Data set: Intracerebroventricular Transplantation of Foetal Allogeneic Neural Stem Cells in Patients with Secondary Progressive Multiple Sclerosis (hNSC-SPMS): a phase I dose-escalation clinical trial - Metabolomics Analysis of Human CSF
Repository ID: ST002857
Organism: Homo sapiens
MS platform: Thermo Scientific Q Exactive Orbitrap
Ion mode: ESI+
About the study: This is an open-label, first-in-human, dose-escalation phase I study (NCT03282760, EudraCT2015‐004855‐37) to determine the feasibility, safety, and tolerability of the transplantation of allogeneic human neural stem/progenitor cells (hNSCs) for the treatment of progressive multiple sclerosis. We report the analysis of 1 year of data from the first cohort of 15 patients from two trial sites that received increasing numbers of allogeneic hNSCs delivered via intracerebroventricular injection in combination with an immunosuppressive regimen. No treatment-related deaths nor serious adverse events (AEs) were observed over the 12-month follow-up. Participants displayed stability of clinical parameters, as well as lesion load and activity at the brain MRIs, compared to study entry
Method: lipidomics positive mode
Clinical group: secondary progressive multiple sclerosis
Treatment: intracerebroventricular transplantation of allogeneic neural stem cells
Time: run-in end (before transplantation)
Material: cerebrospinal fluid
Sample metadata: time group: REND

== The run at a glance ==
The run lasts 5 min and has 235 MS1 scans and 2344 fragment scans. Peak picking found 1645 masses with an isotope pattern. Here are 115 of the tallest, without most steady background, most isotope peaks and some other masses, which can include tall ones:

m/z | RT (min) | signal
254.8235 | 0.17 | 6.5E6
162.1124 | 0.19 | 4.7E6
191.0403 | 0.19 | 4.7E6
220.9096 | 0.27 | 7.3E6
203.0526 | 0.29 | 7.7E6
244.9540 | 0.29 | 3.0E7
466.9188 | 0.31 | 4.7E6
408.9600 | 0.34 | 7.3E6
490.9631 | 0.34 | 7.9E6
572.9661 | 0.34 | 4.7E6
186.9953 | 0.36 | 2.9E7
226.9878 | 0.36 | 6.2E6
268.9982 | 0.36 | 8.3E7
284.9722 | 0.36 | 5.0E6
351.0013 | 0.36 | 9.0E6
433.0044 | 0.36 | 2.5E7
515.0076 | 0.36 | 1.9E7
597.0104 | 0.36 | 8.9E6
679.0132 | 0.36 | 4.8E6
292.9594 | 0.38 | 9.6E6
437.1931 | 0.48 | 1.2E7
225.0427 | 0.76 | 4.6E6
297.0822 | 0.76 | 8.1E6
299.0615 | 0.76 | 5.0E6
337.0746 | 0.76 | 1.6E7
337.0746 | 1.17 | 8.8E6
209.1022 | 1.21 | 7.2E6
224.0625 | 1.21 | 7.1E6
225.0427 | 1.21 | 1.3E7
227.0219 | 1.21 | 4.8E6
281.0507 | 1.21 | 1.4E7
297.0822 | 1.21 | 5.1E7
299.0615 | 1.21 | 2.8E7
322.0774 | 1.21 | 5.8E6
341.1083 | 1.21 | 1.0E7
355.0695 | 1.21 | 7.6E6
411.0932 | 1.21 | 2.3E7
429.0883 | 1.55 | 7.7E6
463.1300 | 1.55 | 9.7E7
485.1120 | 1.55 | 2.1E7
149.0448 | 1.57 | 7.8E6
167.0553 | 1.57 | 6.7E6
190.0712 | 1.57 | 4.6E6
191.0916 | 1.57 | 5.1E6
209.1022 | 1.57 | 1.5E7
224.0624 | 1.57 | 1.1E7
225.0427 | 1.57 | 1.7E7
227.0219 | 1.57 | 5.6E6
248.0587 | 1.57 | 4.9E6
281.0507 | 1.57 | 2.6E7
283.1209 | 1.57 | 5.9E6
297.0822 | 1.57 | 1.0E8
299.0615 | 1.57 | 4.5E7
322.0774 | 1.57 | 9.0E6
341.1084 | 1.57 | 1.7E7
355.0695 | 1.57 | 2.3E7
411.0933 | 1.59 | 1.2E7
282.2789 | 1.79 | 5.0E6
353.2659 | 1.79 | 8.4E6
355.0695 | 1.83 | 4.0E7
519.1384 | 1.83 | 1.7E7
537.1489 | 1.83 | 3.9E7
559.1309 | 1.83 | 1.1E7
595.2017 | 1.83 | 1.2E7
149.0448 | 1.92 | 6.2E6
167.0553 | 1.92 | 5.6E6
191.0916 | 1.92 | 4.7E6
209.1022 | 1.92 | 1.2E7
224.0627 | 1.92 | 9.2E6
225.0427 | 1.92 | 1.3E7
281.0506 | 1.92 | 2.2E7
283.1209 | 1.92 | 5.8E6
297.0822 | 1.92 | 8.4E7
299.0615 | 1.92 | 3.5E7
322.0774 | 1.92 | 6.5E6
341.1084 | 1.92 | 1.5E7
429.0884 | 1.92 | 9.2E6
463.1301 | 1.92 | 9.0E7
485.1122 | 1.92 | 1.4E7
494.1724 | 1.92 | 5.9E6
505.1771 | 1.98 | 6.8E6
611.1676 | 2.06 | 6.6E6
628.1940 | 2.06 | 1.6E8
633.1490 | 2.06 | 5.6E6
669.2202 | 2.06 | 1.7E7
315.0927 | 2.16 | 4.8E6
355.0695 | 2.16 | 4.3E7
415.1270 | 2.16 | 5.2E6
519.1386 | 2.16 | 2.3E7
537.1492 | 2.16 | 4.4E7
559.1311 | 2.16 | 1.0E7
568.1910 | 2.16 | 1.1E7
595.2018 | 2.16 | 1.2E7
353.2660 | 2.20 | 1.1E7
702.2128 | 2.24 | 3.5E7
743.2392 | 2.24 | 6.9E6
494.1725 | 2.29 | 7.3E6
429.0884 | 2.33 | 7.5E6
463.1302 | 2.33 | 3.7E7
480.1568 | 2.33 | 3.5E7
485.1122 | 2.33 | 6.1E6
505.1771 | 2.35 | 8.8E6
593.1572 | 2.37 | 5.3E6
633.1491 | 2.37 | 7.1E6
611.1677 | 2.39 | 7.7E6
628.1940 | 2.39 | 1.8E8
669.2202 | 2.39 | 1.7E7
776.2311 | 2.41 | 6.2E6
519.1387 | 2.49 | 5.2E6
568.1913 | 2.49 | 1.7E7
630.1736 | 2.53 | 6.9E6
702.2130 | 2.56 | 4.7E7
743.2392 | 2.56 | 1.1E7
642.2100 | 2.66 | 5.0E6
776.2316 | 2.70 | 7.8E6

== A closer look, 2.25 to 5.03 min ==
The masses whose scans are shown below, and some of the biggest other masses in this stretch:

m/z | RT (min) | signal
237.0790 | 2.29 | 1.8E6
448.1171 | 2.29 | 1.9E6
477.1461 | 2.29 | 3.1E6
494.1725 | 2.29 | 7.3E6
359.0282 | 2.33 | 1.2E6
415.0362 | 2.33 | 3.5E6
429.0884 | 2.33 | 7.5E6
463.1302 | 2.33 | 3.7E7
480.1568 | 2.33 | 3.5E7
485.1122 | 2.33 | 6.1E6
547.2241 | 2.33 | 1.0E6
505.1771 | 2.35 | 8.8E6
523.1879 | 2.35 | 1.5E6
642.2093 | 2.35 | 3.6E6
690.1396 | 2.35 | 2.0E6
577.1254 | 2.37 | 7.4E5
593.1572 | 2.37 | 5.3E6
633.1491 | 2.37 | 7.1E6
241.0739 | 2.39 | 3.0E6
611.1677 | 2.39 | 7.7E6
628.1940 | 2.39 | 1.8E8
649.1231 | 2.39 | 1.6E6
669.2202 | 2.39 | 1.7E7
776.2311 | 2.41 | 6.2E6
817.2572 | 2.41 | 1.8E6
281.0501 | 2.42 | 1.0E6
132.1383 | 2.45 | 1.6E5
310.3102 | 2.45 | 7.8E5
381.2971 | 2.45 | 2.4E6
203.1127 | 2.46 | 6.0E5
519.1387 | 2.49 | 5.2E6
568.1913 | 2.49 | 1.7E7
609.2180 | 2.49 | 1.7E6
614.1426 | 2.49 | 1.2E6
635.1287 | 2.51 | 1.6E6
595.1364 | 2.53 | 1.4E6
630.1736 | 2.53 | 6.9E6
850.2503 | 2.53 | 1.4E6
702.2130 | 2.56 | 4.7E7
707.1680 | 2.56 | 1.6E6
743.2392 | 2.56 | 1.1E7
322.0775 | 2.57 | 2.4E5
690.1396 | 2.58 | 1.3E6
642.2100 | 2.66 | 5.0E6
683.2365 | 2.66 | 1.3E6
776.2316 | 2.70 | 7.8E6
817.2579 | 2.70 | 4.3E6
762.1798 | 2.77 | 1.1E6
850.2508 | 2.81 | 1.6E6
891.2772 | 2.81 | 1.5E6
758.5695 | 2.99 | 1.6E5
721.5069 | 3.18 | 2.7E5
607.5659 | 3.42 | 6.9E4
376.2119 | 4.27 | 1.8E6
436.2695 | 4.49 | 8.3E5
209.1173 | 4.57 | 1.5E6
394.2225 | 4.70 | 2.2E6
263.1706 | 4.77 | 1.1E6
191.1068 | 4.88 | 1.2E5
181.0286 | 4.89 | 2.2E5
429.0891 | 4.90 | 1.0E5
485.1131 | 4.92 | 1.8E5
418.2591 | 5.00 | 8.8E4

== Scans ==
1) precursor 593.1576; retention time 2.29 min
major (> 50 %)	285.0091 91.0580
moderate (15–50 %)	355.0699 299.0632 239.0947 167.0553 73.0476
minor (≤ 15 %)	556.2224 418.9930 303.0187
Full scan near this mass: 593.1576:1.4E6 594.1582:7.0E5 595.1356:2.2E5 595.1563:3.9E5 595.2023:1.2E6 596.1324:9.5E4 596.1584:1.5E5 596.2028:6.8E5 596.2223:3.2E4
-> Likely siloxane background ion. (p = 0.95)

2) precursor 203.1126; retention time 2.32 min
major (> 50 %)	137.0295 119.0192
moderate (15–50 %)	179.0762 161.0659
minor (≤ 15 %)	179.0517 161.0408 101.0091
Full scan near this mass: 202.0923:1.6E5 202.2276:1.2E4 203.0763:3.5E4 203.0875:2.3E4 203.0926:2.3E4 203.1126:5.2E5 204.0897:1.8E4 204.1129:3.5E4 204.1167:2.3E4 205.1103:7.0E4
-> Reads as magnesium adduct ion (MgC8H19O4+). (p = 0.80)

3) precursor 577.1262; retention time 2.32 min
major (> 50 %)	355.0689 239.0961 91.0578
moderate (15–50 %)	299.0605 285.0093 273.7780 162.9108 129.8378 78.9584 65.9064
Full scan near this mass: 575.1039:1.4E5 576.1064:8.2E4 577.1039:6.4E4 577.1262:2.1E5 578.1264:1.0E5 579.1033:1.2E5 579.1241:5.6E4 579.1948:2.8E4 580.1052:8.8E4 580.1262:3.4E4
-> Likely siloxane background ion. A better scan would help confirm this. (p = 0.93)

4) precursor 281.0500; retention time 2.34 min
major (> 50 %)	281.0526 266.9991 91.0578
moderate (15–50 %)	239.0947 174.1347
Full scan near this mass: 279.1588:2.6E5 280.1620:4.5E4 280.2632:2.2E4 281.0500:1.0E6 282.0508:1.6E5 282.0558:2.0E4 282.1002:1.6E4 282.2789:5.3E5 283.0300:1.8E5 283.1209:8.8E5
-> Likely siloxane background ion. A better scan would help confirm this. (p = 0.93)

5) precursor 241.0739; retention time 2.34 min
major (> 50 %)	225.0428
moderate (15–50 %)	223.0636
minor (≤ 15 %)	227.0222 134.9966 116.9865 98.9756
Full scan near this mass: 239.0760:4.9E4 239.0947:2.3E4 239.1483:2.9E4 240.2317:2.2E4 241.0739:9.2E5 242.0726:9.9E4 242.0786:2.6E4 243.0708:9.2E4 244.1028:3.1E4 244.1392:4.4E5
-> Likely siloxane background ion. (p = 0.95)

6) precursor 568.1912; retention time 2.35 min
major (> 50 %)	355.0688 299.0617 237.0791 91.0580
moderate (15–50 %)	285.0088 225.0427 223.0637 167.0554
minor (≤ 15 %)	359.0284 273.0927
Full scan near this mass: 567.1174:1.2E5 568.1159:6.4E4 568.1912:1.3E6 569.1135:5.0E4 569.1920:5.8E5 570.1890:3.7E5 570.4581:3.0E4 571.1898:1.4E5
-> Likely siloxane background ion. (p = 0.95)

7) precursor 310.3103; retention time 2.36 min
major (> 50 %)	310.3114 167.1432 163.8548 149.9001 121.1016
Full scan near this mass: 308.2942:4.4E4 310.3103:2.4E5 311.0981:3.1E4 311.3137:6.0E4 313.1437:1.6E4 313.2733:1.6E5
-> Ion formula probably C20H40NO+.

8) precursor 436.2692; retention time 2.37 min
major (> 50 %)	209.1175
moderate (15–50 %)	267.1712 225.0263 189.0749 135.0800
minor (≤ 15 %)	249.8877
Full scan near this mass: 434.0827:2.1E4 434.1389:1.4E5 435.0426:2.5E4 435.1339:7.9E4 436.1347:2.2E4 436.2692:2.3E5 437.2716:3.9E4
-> [M+NH4]+ of C24H34O6, probably CC(C)OCC(O)COc1ccc(C(C)(C)c2ccc(OCC(O)CO)cc2)cc1. (p = 0.73). Class: Benzene and substituted derivatives. A better scan would help confirm this.
Assigned peaks: 225.0263 = C9H7NO6+•; 209.1175 = C12H17O3+; 135.0800 = C9H11O+
Candidates for C24H34O6 [M+NH4]+, with the chance of each: CC(C)OCC(O)COc1ccc(C(C)(C)c2ccc(OCC(O)CO)cc2)cc1: 73%; none of these: 27%

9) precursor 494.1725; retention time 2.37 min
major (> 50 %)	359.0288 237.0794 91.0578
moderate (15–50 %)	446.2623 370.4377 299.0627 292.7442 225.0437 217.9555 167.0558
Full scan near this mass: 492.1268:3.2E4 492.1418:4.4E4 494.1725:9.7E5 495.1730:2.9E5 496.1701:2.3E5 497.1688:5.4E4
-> Likely siloxane background ion. (p = 0.95)

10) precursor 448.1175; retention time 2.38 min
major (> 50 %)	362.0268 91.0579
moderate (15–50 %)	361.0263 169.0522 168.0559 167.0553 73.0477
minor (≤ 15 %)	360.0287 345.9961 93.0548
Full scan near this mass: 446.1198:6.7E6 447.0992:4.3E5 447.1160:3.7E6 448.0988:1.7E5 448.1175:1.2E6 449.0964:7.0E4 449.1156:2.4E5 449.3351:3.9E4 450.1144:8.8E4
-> Likely metal adduct ion. (p = 0.54)

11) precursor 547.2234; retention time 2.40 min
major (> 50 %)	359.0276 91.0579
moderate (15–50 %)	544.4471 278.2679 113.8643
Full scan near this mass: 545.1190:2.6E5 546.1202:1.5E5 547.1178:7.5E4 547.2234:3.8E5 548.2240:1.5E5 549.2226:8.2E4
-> Likely siloxane background ion. A better scan would help confirm this. (p = 0.93)

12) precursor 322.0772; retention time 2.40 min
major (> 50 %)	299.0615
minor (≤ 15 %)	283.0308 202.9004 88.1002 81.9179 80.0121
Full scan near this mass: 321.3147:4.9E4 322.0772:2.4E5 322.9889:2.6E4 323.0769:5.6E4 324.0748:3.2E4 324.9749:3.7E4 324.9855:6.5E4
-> Likely siloxane background ion. (p = 0.95)

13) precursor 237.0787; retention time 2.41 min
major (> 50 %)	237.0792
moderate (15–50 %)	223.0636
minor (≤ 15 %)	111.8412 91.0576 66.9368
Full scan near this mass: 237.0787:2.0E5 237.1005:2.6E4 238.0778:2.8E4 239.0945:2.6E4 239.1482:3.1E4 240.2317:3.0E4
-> [M+Na]+ of C8H14N4OS; a weak lead is Metribuzin, CSc1nnc(C(C)(C)C)c(=O)n1N or something close to it. (p = 0.52).
Assigned peaks: 237.0792 = C8H14N4NaOS+ (precursor); 223.0636 = C7H12N4NaOS+ loss of CH2; 91.0576 = C4H11S+ loss of C4H3N4NaO
Candidates for C8H14N4OS [M+Na]+, with the chance of each: Metribuzin, CSc1nnc(C(C)(C)C)c(=O)n1N: 48%; none of these: 52%

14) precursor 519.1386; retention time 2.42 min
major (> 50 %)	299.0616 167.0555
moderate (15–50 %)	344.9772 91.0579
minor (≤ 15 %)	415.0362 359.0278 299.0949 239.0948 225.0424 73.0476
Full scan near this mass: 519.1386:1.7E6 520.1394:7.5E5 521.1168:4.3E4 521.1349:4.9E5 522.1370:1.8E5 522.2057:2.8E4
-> Likely siloxane background ion. (p = 0.95)

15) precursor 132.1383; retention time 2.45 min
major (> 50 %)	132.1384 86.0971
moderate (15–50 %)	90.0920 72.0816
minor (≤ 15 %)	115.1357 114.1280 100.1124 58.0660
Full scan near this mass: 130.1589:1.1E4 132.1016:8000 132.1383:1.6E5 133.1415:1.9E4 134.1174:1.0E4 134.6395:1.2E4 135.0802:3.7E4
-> C7H18NO+; most likely C7H17NO as [M+H]+. No structure assigned. (p = 0.79). Class: Organonitrogen compounds.
Assigned peaks: 132.1384 = C7H18NO+ (precursor); 114.1280 = C7H16N+ loss of H2O; 100.1124 = C6H14N+ loss of CH4O; 90.0920 = C4H12NO+ loss of C3H6; 86.0971 = C5H12N+ loss of C2H6O; 72.0816 = C4H10N+ loss of C3H8O; 58.0660 = C3H8N+ loss of C4H10O
Candidates for C7H17NO [M+H]+, with the chance of each: N-methyl-N-propylpropan-1-amine oxide, CCC[N+](C)([O-])CCC (in silico): 13%; none of these: 87%

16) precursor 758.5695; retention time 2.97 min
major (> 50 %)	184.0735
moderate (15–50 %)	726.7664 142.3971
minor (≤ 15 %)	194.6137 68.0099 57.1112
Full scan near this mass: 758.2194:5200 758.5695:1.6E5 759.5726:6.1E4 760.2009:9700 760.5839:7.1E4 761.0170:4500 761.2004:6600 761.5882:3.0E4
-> C42H81NO8P+; most likely C42H80NO8P as [M+H]+. No structure assigned. (p = 0.93). Class: Glycerophospholipids.
Assigned peaks: 184.0735 = C5H15NO4P+

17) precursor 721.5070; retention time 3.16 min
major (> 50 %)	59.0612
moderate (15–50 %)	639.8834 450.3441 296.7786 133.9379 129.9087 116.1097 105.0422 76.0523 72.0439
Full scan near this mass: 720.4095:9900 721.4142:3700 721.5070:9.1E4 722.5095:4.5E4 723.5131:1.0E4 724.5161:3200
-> No annotation.

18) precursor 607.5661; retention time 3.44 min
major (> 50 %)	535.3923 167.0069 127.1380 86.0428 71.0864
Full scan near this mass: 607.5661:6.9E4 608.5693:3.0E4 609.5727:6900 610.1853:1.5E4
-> Ion formula probably C39H75O4+. Much of the strong signal is not assigned to this ion.

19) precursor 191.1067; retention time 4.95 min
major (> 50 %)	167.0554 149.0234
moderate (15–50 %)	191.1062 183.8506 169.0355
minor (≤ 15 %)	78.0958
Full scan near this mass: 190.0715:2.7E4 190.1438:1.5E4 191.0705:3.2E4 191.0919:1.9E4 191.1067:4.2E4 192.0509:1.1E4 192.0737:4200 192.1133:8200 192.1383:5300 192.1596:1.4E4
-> Likely siloxane background ion. A better scan would help confirm this. (p = 0.93) The spectrum may be mixed.

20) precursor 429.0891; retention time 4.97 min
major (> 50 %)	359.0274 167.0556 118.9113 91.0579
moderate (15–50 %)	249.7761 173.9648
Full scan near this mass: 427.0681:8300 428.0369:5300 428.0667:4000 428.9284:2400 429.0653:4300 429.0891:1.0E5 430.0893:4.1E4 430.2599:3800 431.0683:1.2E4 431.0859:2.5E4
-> Likely siloxane background ion. (p = 0.95)

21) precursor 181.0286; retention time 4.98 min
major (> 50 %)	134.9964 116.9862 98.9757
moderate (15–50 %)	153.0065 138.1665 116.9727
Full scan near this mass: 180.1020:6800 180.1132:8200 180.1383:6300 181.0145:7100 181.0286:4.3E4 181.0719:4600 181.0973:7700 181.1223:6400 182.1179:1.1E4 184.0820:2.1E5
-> Likely inorganic or metal-containing ion. (p = 0.80) The spectrum may be mixed.

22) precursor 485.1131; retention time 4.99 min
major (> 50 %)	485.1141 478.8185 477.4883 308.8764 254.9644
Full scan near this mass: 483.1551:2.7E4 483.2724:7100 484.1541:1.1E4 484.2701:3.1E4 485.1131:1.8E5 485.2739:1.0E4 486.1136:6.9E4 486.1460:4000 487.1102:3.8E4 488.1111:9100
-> Ion formula probably C23H21F3N2NaO3S+. Another ion of the same compound would help confirm this. Much of the strong signal is not assigned to this ion.

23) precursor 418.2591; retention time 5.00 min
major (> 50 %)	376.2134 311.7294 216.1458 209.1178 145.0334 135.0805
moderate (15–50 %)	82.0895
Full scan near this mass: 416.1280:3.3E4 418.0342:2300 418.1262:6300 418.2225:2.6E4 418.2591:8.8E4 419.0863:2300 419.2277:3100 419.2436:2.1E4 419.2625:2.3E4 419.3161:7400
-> Ion formula probably C24H36NO5+. (p = 0.51).
Assigned peaks: 376.2134 = C21H30NO5+ loss of C3H6; 209.1178 = C12H17O3+; 135.0805 = C9H11O+

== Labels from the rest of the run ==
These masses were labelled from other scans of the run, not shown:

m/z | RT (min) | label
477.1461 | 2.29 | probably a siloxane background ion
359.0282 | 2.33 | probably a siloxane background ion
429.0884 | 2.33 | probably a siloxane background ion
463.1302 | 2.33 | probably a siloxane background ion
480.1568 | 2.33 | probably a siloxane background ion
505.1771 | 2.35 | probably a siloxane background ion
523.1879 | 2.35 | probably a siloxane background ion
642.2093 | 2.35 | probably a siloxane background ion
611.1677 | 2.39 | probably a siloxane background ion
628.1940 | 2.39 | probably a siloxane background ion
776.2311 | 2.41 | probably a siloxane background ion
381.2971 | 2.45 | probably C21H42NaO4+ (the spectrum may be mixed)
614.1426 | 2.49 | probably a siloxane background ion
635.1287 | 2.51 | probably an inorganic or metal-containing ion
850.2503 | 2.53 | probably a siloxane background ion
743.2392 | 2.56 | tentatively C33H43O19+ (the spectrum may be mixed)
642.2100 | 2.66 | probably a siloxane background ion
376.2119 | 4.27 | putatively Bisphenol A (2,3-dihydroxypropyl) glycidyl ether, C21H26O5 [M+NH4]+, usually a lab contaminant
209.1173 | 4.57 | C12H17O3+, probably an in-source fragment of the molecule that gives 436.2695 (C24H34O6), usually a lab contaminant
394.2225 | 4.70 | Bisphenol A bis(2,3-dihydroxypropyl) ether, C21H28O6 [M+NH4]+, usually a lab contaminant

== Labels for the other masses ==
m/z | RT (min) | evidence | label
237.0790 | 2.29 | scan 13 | tentatively Metribuzin or an isomer, C8H14N4OS [M+Na]+
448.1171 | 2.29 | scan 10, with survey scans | probably an isotope peak of 445.1196
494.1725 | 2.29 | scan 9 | probably a siloxane background ion
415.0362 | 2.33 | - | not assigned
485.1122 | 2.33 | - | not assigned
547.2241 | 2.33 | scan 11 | probably a siloxane background ion
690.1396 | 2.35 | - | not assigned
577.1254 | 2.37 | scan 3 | probably a siloxane background ion
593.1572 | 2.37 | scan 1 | probably a siloxane background ion
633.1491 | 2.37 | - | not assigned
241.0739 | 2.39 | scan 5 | probably a siloxane background ion
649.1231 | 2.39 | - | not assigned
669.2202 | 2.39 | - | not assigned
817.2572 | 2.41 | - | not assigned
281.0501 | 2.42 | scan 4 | probably a siloxane background ion
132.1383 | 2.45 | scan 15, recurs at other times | probably C7H17NO [M+H]+ (perhaps background, or a peak's tail)
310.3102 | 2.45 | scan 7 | tentatively C20H40NO+
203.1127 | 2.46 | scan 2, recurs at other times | probably a magnesium adduct ion (perhaps background, or a peak's tail)
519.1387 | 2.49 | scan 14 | probably a siloxane background ion
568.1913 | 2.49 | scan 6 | probably a siloxane background ion
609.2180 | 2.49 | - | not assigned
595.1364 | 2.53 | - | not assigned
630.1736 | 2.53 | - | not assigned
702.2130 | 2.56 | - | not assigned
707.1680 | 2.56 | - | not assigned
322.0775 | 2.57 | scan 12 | probably a siloxane background ion
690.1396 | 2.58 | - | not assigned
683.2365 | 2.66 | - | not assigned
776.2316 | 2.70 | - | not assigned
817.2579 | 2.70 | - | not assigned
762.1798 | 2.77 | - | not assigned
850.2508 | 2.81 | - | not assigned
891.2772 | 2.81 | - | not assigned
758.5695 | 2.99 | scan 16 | probably C42H80NO8P [M+H]+
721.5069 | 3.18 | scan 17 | not assigned
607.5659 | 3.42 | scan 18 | tentatively C39H75O4+ (the spectrum may be mixed)
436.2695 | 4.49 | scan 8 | likely CC(C)OCC(O)COc1ccc(C(C)(C)c2ccc(OCC(O)CO)cc2)cc1, C24H34O6 [M+NH4]+, usually a lab contaminant
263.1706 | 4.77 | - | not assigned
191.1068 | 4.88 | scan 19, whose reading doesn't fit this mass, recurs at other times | not assigned (perhaps background, or a peak's tail)
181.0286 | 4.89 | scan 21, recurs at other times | probably an inorganic or metal-containing ion (perhaps background, or a peak's tail)
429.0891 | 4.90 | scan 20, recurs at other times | probably a siloxane background ion (perhaps background, or a peak's tail)
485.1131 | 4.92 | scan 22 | tentatively C23H21F3N2NaO3S+ (the spectrum may be mixed)
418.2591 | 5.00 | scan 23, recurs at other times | tentatively C24H36NO5+ (perhaps background, or a peak's tail)

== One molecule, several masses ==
- At 4.49 min, 2 masses probably come from one molecule, likely CC(C)OCC(O)COc1ccc(C(C)(C)c2ccc(OCC(O)CO)cc2)cc1 (C24H34O6), usually a lab contaminant: 436.2695 [M+NH4]+ and 209.1173 fragment.